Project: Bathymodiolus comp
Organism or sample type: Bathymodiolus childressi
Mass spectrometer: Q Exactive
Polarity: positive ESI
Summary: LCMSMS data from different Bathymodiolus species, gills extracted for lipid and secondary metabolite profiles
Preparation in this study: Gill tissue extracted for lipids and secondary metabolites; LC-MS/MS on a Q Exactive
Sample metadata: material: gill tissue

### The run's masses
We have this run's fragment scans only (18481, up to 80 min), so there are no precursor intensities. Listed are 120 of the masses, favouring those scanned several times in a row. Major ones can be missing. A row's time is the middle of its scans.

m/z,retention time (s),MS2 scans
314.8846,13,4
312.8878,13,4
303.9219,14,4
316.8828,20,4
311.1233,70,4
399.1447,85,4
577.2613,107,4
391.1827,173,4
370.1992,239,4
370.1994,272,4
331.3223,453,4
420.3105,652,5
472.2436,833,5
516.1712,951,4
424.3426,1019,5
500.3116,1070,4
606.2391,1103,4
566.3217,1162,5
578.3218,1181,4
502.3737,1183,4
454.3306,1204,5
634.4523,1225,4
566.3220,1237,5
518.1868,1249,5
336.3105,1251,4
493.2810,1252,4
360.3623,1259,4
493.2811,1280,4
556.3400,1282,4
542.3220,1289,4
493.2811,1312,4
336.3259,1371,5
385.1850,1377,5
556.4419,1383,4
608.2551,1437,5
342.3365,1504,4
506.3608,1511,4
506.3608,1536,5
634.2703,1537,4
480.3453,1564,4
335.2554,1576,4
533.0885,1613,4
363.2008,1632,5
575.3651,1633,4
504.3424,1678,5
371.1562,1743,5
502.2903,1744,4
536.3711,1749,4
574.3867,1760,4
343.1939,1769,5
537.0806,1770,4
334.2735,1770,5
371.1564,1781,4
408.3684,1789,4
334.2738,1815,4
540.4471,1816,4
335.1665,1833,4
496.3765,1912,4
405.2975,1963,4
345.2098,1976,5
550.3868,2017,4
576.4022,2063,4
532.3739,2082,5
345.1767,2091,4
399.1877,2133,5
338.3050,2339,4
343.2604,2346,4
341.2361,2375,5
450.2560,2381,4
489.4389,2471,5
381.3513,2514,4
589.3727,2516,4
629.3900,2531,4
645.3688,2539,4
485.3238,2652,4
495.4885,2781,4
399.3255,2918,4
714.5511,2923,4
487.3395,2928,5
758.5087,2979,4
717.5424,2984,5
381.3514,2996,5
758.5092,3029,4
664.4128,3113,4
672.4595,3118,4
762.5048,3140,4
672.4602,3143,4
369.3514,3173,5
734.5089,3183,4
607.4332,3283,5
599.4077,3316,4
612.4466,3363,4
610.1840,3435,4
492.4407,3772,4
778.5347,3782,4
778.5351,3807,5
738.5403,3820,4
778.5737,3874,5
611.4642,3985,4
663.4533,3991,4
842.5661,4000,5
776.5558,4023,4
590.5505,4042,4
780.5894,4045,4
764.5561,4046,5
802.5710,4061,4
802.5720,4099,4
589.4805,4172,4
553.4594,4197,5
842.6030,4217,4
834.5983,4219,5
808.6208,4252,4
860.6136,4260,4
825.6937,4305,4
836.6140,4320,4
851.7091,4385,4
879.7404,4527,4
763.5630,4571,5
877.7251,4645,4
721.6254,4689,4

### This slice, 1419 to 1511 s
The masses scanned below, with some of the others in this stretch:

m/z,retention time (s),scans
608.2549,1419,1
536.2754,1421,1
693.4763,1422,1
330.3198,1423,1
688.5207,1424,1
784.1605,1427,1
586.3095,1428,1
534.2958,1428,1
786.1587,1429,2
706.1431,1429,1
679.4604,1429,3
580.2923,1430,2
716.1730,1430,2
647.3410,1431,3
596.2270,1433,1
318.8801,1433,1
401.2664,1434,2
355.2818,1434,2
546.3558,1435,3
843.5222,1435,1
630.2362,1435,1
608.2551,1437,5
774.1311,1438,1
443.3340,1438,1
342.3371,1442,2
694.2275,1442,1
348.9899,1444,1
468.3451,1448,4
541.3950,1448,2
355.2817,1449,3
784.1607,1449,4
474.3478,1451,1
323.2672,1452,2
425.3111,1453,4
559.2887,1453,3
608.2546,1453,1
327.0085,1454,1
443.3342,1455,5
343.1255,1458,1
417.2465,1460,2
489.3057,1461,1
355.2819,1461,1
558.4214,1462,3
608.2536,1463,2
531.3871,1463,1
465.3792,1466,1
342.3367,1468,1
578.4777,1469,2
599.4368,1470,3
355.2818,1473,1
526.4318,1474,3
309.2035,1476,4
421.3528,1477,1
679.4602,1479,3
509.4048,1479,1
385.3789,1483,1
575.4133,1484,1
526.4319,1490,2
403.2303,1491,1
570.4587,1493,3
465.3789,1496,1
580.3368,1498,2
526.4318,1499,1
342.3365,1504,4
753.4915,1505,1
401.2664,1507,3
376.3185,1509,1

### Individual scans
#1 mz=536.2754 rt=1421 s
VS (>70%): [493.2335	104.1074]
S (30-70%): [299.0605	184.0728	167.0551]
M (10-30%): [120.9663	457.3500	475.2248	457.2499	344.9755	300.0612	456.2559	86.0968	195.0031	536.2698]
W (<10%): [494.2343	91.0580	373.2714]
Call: Small ions: 104.1074 C5H14NO+, 86.0968 C5H12N+. Possible markers: 104.1074 (choline).

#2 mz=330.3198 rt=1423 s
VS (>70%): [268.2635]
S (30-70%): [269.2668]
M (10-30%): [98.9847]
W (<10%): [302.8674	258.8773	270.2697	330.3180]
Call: Best ion formula, uncertain: C19H41N2O2+. The selected precursor is its M+1 isotope peak.

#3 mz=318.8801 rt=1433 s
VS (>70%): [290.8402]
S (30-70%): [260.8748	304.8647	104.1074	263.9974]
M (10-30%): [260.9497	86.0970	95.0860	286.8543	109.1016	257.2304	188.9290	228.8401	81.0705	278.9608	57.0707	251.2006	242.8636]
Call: Likely inorganic or metal-containing ion.

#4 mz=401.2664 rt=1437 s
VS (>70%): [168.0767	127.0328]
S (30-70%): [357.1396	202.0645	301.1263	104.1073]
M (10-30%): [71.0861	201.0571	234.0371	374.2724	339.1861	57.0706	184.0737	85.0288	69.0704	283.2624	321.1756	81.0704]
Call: Best ion formula, uncertain: C23H38NaO4+. This ion alone may not settle the call.

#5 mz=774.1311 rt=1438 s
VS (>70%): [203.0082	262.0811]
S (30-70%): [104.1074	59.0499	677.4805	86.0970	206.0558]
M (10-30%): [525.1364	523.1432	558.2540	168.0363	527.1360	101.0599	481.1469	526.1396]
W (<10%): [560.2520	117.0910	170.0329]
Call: Small ions: 117.0910 C6H13O2+, 104.1074 C5H14NO+, 101.0599 C5H9O2+, 86.0970 C5H12N+. Possible markers: 104.1074 (choline).

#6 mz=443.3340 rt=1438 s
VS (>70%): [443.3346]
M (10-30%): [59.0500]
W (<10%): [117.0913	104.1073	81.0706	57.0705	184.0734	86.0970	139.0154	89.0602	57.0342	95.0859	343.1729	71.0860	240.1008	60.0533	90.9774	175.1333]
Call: Small ions: 117.0913 C6H13O2+, 104.1073 C5H14NO+, 95.0859 C7H11+, 89.0602 C4H9O2+, 86.0970 C5H12N+, 81.0706 C6H9+, 57.0705 C4H9+, 57.0342 C3H5O+. Possible markers: 104.1073 (choline).

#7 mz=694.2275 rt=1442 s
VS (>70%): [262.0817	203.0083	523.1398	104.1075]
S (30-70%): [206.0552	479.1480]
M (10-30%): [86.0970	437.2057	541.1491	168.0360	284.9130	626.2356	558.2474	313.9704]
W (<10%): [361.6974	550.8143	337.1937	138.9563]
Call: Small ions: 104.1075 C5H14NO+, 86.0970 C5H12N+. Possible markers: 104.1075 (choline), 86.0970 (leucine or isoleucine immonium).

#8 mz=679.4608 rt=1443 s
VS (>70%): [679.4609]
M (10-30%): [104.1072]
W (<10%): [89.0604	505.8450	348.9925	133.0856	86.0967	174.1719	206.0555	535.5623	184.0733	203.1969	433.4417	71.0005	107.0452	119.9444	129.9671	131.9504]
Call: Small ions: 174.1719 C7H20N5+, 104.1072 C5H14NO+, 89.0604 C4H9O2+, 86.0967 C5H12N+. Possible markers: 104.1072 (choline), 89.0604 (polyethylene glycol unit).

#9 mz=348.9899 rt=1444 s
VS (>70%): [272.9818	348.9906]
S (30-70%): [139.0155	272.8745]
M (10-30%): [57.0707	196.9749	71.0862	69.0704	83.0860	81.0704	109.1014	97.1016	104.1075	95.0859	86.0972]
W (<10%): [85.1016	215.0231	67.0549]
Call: Small ions: 109.1014 C8H13+, 104.1075 C5H14NO+, 97.1016 C7H13+, 95.0859 C7H11+, 86.0972 C5H12N+, 85.1016 C6H13+, 83.0860 C6H11+, 81.0704 C6H9+, 71.0862 C5H11+, 69.0704 C5H9+, 67.0549 C5H7+.

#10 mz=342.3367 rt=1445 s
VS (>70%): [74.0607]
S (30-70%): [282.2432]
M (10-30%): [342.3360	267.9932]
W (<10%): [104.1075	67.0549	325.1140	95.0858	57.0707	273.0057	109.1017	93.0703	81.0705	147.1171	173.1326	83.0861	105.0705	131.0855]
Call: Ion C21H44NO2+, likely [M+H]+ of C21H43NO2; structure open.
Fragment ions:
  342.3360 C21H44NO2+ precursor
  147.1171 C11H15+
  109.1017 C8H13+
  105.0705 C8H9+
  104.1075 C5H14NO+
  95.0858 C7H11+
  93.0703 C7H9+
  83.0861 C6H11+
  81.0705 C6H9+
  74.0607 C3H8NO+
  67.0549 C5H7+
  57.0707 C4H9+

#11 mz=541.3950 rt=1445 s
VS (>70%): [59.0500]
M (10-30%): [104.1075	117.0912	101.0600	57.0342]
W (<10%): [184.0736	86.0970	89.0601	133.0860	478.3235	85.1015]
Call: [M+H]+ of C27H56O10; probably PPG (9), CC(O)COC(C)COC(C)COC(C)COC(C)COC(C)COC(C)COC(C)COC(C)CO or a near isomer. Likely class: Organooxygen compounds.
Fragment ions:
  117.0912 C6H13O2+
  101.0600 C5H9O2+
  89.0601 C4H9O2+
  59.0500 C3H7O+
  57.0342 C3H5O+
Possible structures for C27H56O10 [M+H]+ (probability):
  PPG (9), CC(O)COC(C)COC(C)COC(C)COC(C)COC(C)COC(C)COC(C)COC(C)CO, p=0.38
  something else, p=0.62

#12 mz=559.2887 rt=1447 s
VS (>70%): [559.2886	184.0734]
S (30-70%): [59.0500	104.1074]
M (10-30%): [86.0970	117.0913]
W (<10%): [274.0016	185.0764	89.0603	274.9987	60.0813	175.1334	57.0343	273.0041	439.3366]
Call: Small ions: 117.0913 C6H13O2+, 104.1074 C5H14NO+, 86.0970 C5H12N+. Possible markers: 104.1074 (choline).

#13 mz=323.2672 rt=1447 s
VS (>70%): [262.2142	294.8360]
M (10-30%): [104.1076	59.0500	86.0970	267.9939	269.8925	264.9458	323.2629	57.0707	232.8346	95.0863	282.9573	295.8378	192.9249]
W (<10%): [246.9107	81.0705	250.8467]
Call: Small ions: 104.1076 C5H14NO+, 95.0863 C7H11+, 86.0970 C5H12N+, 81.0705 C6H9+. Possible markers: 104.1076 (choline), 86.0970 (leucine or isoleucine immonium).

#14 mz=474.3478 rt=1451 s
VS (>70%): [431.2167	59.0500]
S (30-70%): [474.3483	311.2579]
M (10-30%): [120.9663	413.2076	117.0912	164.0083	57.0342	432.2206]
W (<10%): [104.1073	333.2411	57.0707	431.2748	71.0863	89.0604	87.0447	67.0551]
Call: Small ions: 117.0912 C6H13O2+, 104.1073 C5H14NO+, 57.0342 C3H5O+.

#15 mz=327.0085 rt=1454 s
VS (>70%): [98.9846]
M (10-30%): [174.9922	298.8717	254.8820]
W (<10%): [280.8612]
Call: Best ion formula, uncertain: C9H19Cl3O4P+.
Possible structures for C9H18Cl3O4P [M+H]+ (probability):
  Tris(1-chloro-2-propyl)phosphate, CC(CCl)OP(=O)(OC(C)CCl)OC(C)CCl, p=0.22
  something else, p=0.78

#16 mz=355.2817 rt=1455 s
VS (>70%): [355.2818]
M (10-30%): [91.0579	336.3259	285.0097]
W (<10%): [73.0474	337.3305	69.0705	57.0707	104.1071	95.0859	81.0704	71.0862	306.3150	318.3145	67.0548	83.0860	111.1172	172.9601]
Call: Small ions: 111.1172 C8H15+, 104.1071 C5H14NO+, 95.0859 C7H11+, 83.0860 C6H11+, 81.0704 C6H9+, 71.0862 C5H11+, 69.0705 C5H9+, 67.0548 C5H7+. Possible markers: 104.1071 (choline).

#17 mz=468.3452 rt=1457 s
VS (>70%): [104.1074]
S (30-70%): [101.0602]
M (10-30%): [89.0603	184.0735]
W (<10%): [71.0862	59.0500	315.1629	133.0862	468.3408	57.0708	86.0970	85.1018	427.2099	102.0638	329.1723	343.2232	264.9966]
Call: Probably LPC O-15:0, C23H50NO6P, as [M+H]+.
Fragment ions:
  184.0735 C5H15NO4P+
  104.1074 C5H14NO+
  101.0602 C5H9O2+
  86.0970 C5H12N+
  85.1018 C6H13+
  71.0862 C5H11+
  59.0500 C3H7O+
  57.0708 C4H9+

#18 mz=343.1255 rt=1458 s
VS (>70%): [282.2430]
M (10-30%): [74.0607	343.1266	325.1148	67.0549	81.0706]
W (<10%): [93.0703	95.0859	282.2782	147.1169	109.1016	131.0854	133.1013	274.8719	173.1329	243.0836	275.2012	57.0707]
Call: Small ions: 147.1169 C11H15+, 133.1013 C10H13+, 109.1016 C8H13+, 95.0859 C7H11+, 93.0703 C7H9+, 81.0706 C6H9+, 74.0607 C3H8NO+, 67.0549 C5H7+.

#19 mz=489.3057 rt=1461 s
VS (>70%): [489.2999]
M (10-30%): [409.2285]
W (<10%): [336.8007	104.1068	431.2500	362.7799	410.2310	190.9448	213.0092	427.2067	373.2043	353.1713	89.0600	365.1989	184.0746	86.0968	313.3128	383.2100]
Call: Small ions: 89.0600 C4H9O2+, 86.0968 C5H12N+.

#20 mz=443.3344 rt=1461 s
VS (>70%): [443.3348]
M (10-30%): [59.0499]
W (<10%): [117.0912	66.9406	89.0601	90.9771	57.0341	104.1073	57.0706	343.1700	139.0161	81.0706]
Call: Best ion formula, uncertain: C23H48NaO6+.
Fragment ions:
  443.3348 C23H48NaO6+ precursor
  117.0912 C6H13O2+
  59.0499 C3H7O+
  57.0706 C4H9+
  57.0341 C3H5O+
Possible structures for C23H48O6 [M+Na]+ (probability):
  CCCCCCCCOC(C)COC(C)COC(C)COC(C)COC(C)CO, p=0.09
  CCCCCCCCOCC(C)OCC(C)OCC(C)OCC(C)OCC(C)O (in silico), p=0.07
  CCCCOCC(C)OCC(C)OCC(C)OCC(C)OCC(C)OCCCC, p=0.04
  something else, p=0.80

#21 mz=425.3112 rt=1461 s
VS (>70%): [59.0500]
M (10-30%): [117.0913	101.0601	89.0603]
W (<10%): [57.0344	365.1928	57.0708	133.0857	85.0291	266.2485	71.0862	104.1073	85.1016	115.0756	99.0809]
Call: [M+H]+ of C21H44O8, probably PPG (7), CC(O)COC(C)COC(C)COC(C)COC(C)COC(C)COC(C)CO. Likely class: Organooxygen compounds.
Fragment ions:
  133.0857 C6H13O3+
  117.0913 C6H13O2+
  101.0601 C5H9O2+
  89.0603 C4H9O2+ (piece *COC(C)CO)
  85.0291 C4H5O2+
  59.0500 C3H7O+
  57.0708 C4H9+
  57.0344 C3H5O+
Possible structures for C21H44O8 [M+H]+ (probability):
  PPG (7), CC(O)COC(C)COC(C)COC(C)COC(C)COC(C)COC(C)CO, p=0.71
  something else, p=0.29

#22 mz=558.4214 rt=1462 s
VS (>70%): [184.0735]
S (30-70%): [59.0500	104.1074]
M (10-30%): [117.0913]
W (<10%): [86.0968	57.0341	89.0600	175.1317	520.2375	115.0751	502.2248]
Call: Small ions: 117.0913 C6H13O2+, 104.1074 C5H14NO+, 89.0600 C4H9O2+, 86.0968 C5H12N+, 57.0341 C3H5O+. Possible markers: 104.1074 (choline).

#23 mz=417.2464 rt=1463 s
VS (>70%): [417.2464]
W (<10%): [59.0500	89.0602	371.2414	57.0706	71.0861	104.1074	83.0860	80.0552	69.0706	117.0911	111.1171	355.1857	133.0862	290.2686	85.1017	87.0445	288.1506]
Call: Precursor loses CH2O2 to 371.2414. Small ions: 133.0862 C6H13O3+, 117.0911 C6H13O2+, 111.1171 C8H15+, 104.1074 C5H14NO+, 89.0602 C4H9O2+, 87.0445 C4H7O2+, 85.1017 C6H13+, 83.0860 C6H11+, 71.0861 C5H11+, 69.0706 C5H9+, 57.0706 C4H9+. Possible markers: 104.1074 (choline), 89.0602 (polyethylene glycol unit).

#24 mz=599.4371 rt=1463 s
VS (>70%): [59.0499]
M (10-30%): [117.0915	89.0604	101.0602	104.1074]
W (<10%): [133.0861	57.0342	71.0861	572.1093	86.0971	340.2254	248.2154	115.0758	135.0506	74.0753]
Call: [M+H]+ of C30H62O11; a weak lead is CC(O)COC(C)COC(C)COC(C)COC(C)COCC(C)OCC(C)OCC(C)OCC(C)OCC(C)O or something close to it. Likely class: Organooxygen compounds.
Fragment ions:
  133.0861 C6H13O3+
  117.0915 C6H13O2+
  101.0602 C5H9O2+
  89.0604 C4H9O2+
  59.0499 C3H7O+

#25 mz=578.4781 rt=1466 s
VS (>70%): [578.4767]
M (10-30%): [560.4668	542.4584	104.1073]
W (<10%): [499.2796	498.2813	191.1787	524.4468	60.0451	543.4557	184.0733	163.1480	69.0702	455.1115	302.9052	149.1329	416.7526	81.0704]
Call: Ion C35H64NO5+, likely [M+H]+ of C35H63NO5; structure open.
Fragment ions:
  578.4767 C35H64NO5+ precursor
  542.4584 C35H60NO3+
  524.4468 C35H58NO2+
  163.1480 C12H19+
  149.1329 C11H17+
  104.1073 C5H14NO+
  81.0704 C6H9+
  69.0702 C5H9+
  60.0451 C2H6NO+

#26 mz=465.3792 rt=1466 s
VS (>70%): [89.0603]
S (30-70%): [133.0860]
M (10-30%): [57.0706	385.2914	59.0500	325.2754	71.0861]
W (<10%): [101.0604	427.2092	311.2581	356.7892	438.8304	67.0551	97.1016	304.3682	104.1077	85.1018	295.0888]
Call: Ion C25H53O7+, likely [M+H]+ of C25H52O7; structure open.
Fragment ions:
  101.0604 C5H9O2+
  97.1016 C7H13+
  85.1018 C6H13+
  71.0861 C5H11+
  67.0551 C5H7+
  59.0500 C3H7O+
  57.0706 C4H9+
Possible structures for C25H52O7 [M+H]+ (probability):
  CCCCCCCCCCCCCOCCOCCOCCOCCOCCOCCO, p=0.34
  CCCCCCCCCCCCOCC(C)OCCOCCOCCOCCOCCO (in silico), p=0.03
  CCCCCCCCCCCCOCCCOCCOCCOCCOCCOCCO (in silico), p=0.03
  something else, p=0.60

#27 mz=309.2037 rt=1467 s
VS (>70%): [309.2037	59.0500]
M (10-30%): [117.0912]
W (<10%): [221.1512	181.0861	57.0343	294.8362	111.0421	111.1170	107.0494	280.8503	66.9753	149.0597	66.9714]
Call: [M+Na]+ of C16H30O4; best candidate, uncertain: 2,2,4-Trimethyl-1,3-pentadienol diisobutyrate, CC(C)C(=O)OCC(C)(C)C(OC(=O)C(C)C)C(C)C.
Fragment ions:
  309.2037 C16H30NaO4+ precursor
  221.1512 C12H22NaO2+
  117.0912 C6H13O2+
  111.1170 C8H15+
  111.0421 C4H8NaO2+
  59.0500 C3H7O+
  57.0343 C3H5O+
Possible structures for C16H30O4 [M+Na]+ (probability):
  2,2,4-Trimethyl-1,3-pentadienol diisobutyrate, CC(C)C(=O)OCC(C)(C)C(OC(=O)C(C)C)C(C)C, p=0.52
  something else, p=0.48

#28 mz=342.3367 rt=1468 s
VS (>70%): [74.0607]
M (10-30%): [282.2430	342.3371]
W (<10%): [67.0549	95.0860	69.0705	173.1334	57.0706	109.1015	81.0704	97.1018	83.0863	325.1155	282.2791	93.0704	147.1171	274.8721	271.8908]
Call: Ion C21H44NO2+, likely [M+H]+ of C21H43NO2; structure open.
Fragment ions:
  342.3371 C21H44NO2+ precursor
  109.1015 C8H13+
  97.1018 C7H13+
  95.0860 C7H11+
  81.0704 C6H9+
  74.0607 C3H8NO+
  69.0705 C5H9+
  67.0549 C5H7+
  57.0706 C4H9+

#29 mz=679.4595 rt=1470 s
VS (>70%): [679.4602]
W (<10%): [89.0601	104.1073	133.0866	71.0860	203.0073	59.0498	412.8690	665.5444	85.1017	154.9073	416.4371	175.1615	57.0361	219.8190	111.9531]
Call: [M+Na]+ of C33H68O12, probably PPG (11), CC(O)COC(C)COC(C)COC(C)COC(C)COC(C)COC(C)COC(C)COC(C)COC(C)COC(C)CO. This ion alone may not settle the call.
Fragment ions:
  679.4602 C33H68NaO12+ precursor
  133.0866 C6H13O3+
  89.0601 C4H9O2+ (piece *COC(C)CO)
  85.1017 C6H13+
  71.0860 C5H11+
  59.0498 C3H7O+

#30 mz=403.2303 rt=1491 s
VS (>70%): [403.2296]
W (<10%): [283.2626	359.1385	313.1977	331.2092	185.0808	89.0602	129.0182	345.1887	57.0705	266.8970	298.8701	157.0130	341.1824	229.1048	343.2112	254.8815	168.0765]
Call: Precursor loses C2H4O2 to 343.2112. Small ions: 89.0602 C4H9O2+, 57.0705 C4H9+. Possible markers: 89.0602 (polyethylene glycol unit).

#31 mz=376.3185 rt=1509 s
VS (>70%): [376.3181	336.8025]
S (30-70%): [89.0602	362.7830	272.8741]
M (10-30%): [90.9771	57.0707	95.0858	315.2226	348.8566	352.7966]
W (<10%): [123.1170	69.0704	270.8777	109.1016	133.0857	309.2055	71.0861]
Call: Ion formula C22H43NNaO2+; adduct and structure open. This ion alone may not settle the call.

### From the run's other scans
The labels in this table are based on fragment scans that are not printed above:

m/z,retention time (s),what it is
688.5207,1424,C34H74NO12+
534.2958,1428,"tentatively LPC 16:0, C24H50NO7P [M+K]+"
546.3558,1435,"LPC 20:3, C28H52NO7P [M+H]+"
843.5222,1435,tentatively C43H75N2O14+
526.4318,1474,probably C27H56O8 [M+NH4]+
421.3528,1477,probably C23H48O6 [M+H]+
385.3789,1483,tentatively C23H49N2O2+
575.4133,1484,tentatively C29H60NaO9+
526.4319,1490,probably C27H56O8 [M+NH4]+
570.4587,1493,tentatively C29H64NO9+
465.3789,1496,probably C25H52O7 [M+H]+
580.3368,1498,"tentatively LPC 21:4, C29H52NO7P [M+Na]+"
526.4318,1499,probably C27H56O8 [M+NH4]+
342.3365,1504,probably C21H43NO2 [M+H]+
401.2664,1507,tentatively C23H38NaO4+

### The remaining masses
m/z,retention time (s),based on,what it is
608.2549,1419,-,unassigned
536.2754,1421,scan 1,unassigned
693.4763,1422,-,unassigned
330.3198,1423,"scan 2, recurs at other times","perhaps an isotope peak of C19H41N2O2+ (perhaps background, or a peak's tail)"
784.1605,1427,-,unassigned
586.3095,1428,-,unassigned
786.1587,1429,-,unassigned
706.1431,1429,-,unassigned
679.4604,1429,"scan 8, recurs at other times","unassigned (perhaps background, or a peak's tail)"
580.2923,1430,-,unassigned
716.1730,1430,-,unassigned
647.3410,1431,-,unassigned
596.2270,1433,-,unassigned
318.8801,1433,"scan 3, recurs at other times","probably an inorganic or metal-containing ion (perhaps background, or a peak's tail)"
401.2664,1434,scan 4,tentatively C23H38NaO4+
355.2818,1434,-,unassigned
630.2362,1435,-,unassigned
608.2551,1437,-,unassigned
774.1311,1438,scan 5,unassigned
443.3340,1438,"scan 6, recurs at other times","unassigned (perhaps background, or a peak's tail)"
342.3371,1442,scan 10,probably C21H43NO2 [M+H]+
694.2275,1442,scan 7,unassigned
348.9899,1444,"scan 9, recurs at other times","unassigned (perhaps background, or a peak's tail)"
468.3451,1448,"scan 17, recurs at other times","likely LPC O-15:0, C23H50NO6P [M+H]+ (perhaps background, or a peak's tail)"
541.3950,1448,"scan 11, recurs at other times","likely PPG (9) or an isomer, C27H56O10 [M+H]+, usually a lab contaminant (perhaps background, or a peak's tail)"
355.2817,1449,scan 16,unassigned
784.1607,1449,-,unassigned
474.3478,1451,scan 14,unassigned
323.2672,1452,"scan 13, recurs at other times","unassigned (perhaps background, or a peak's tail)"
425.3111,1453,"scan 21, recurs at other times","likely PPG (7), C21H44O8 [M+H]+, usually a lab contaminant (perhaps background, or a peak's tail)"
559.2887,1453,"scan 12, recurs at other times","unassigned (perhaps background, or a peak's tail)"
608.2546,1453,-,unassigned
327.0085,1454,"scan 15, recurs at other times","tentatively C9H19Cl3O4P+ (perhaps background, or a peak's tail)"
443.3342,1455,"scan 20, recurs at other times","tentatively C23H48NaO6+ (perhaps background, or a peak's tail)"
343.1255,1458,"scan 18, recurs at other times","unassigned (perhaps background, or a peak's tail)"
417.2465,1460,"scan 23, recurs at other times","unassigned (perhaps background, or a peak's tail)"
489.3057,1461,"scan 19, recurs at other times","unassigned (perhaps background, or a peak's tail)"
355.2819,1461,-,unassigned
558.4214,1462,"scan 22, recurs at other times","unassigned (perhaps background, or a peak's tail)"
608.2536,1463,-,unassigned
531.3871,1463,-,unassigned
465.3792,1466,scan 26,probably C25H52O7 [M+H]+
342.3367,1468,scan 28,probably C21H43NO2 [M+H]+
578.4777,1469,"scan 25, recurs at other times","probably C35H63NO5 [M+H]+ (perhaps background, or a peak's tail)"
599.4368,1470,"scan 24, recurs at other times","tentatively CC(O)COC(C)COC(C)COC(C)COC(C)COCC(C)OCC(C)OCC(C)OCC(C)OCC(C)O or an isomer, C30H62O11 [M+H]+, usually a lab contaminant (perhaps background, or a peak's tail)"
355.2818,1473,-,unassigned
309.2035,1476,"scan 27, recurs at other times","tentatively 2,2,4-Trimethyl-1,3-pentadienol diisobutyrate, C16H30O4 [M+Na]+, usually a lab contaminant (perhaps background, or a peak's tail)"
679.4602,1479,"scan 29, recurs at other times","likely PPG (11), C33H68O12 [M+Na]+, usually a lab contaminant (perhaps background, or a peak's tail)"
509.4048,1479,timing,probably [M+H]+ of the molecule that gives 526.4318 (C27H56O8)
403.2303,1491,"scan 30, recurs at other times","unassigned (perhaps background, or a peak's tail)"
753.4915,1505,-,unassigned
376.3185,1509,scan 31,probably C22H43NNaO2+

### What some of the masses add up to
- At 1474 s, 2 masses probably come from one molecule, C27H56O8: 526.4318 [M+NH4]+ and 509.4048 [M+H]+.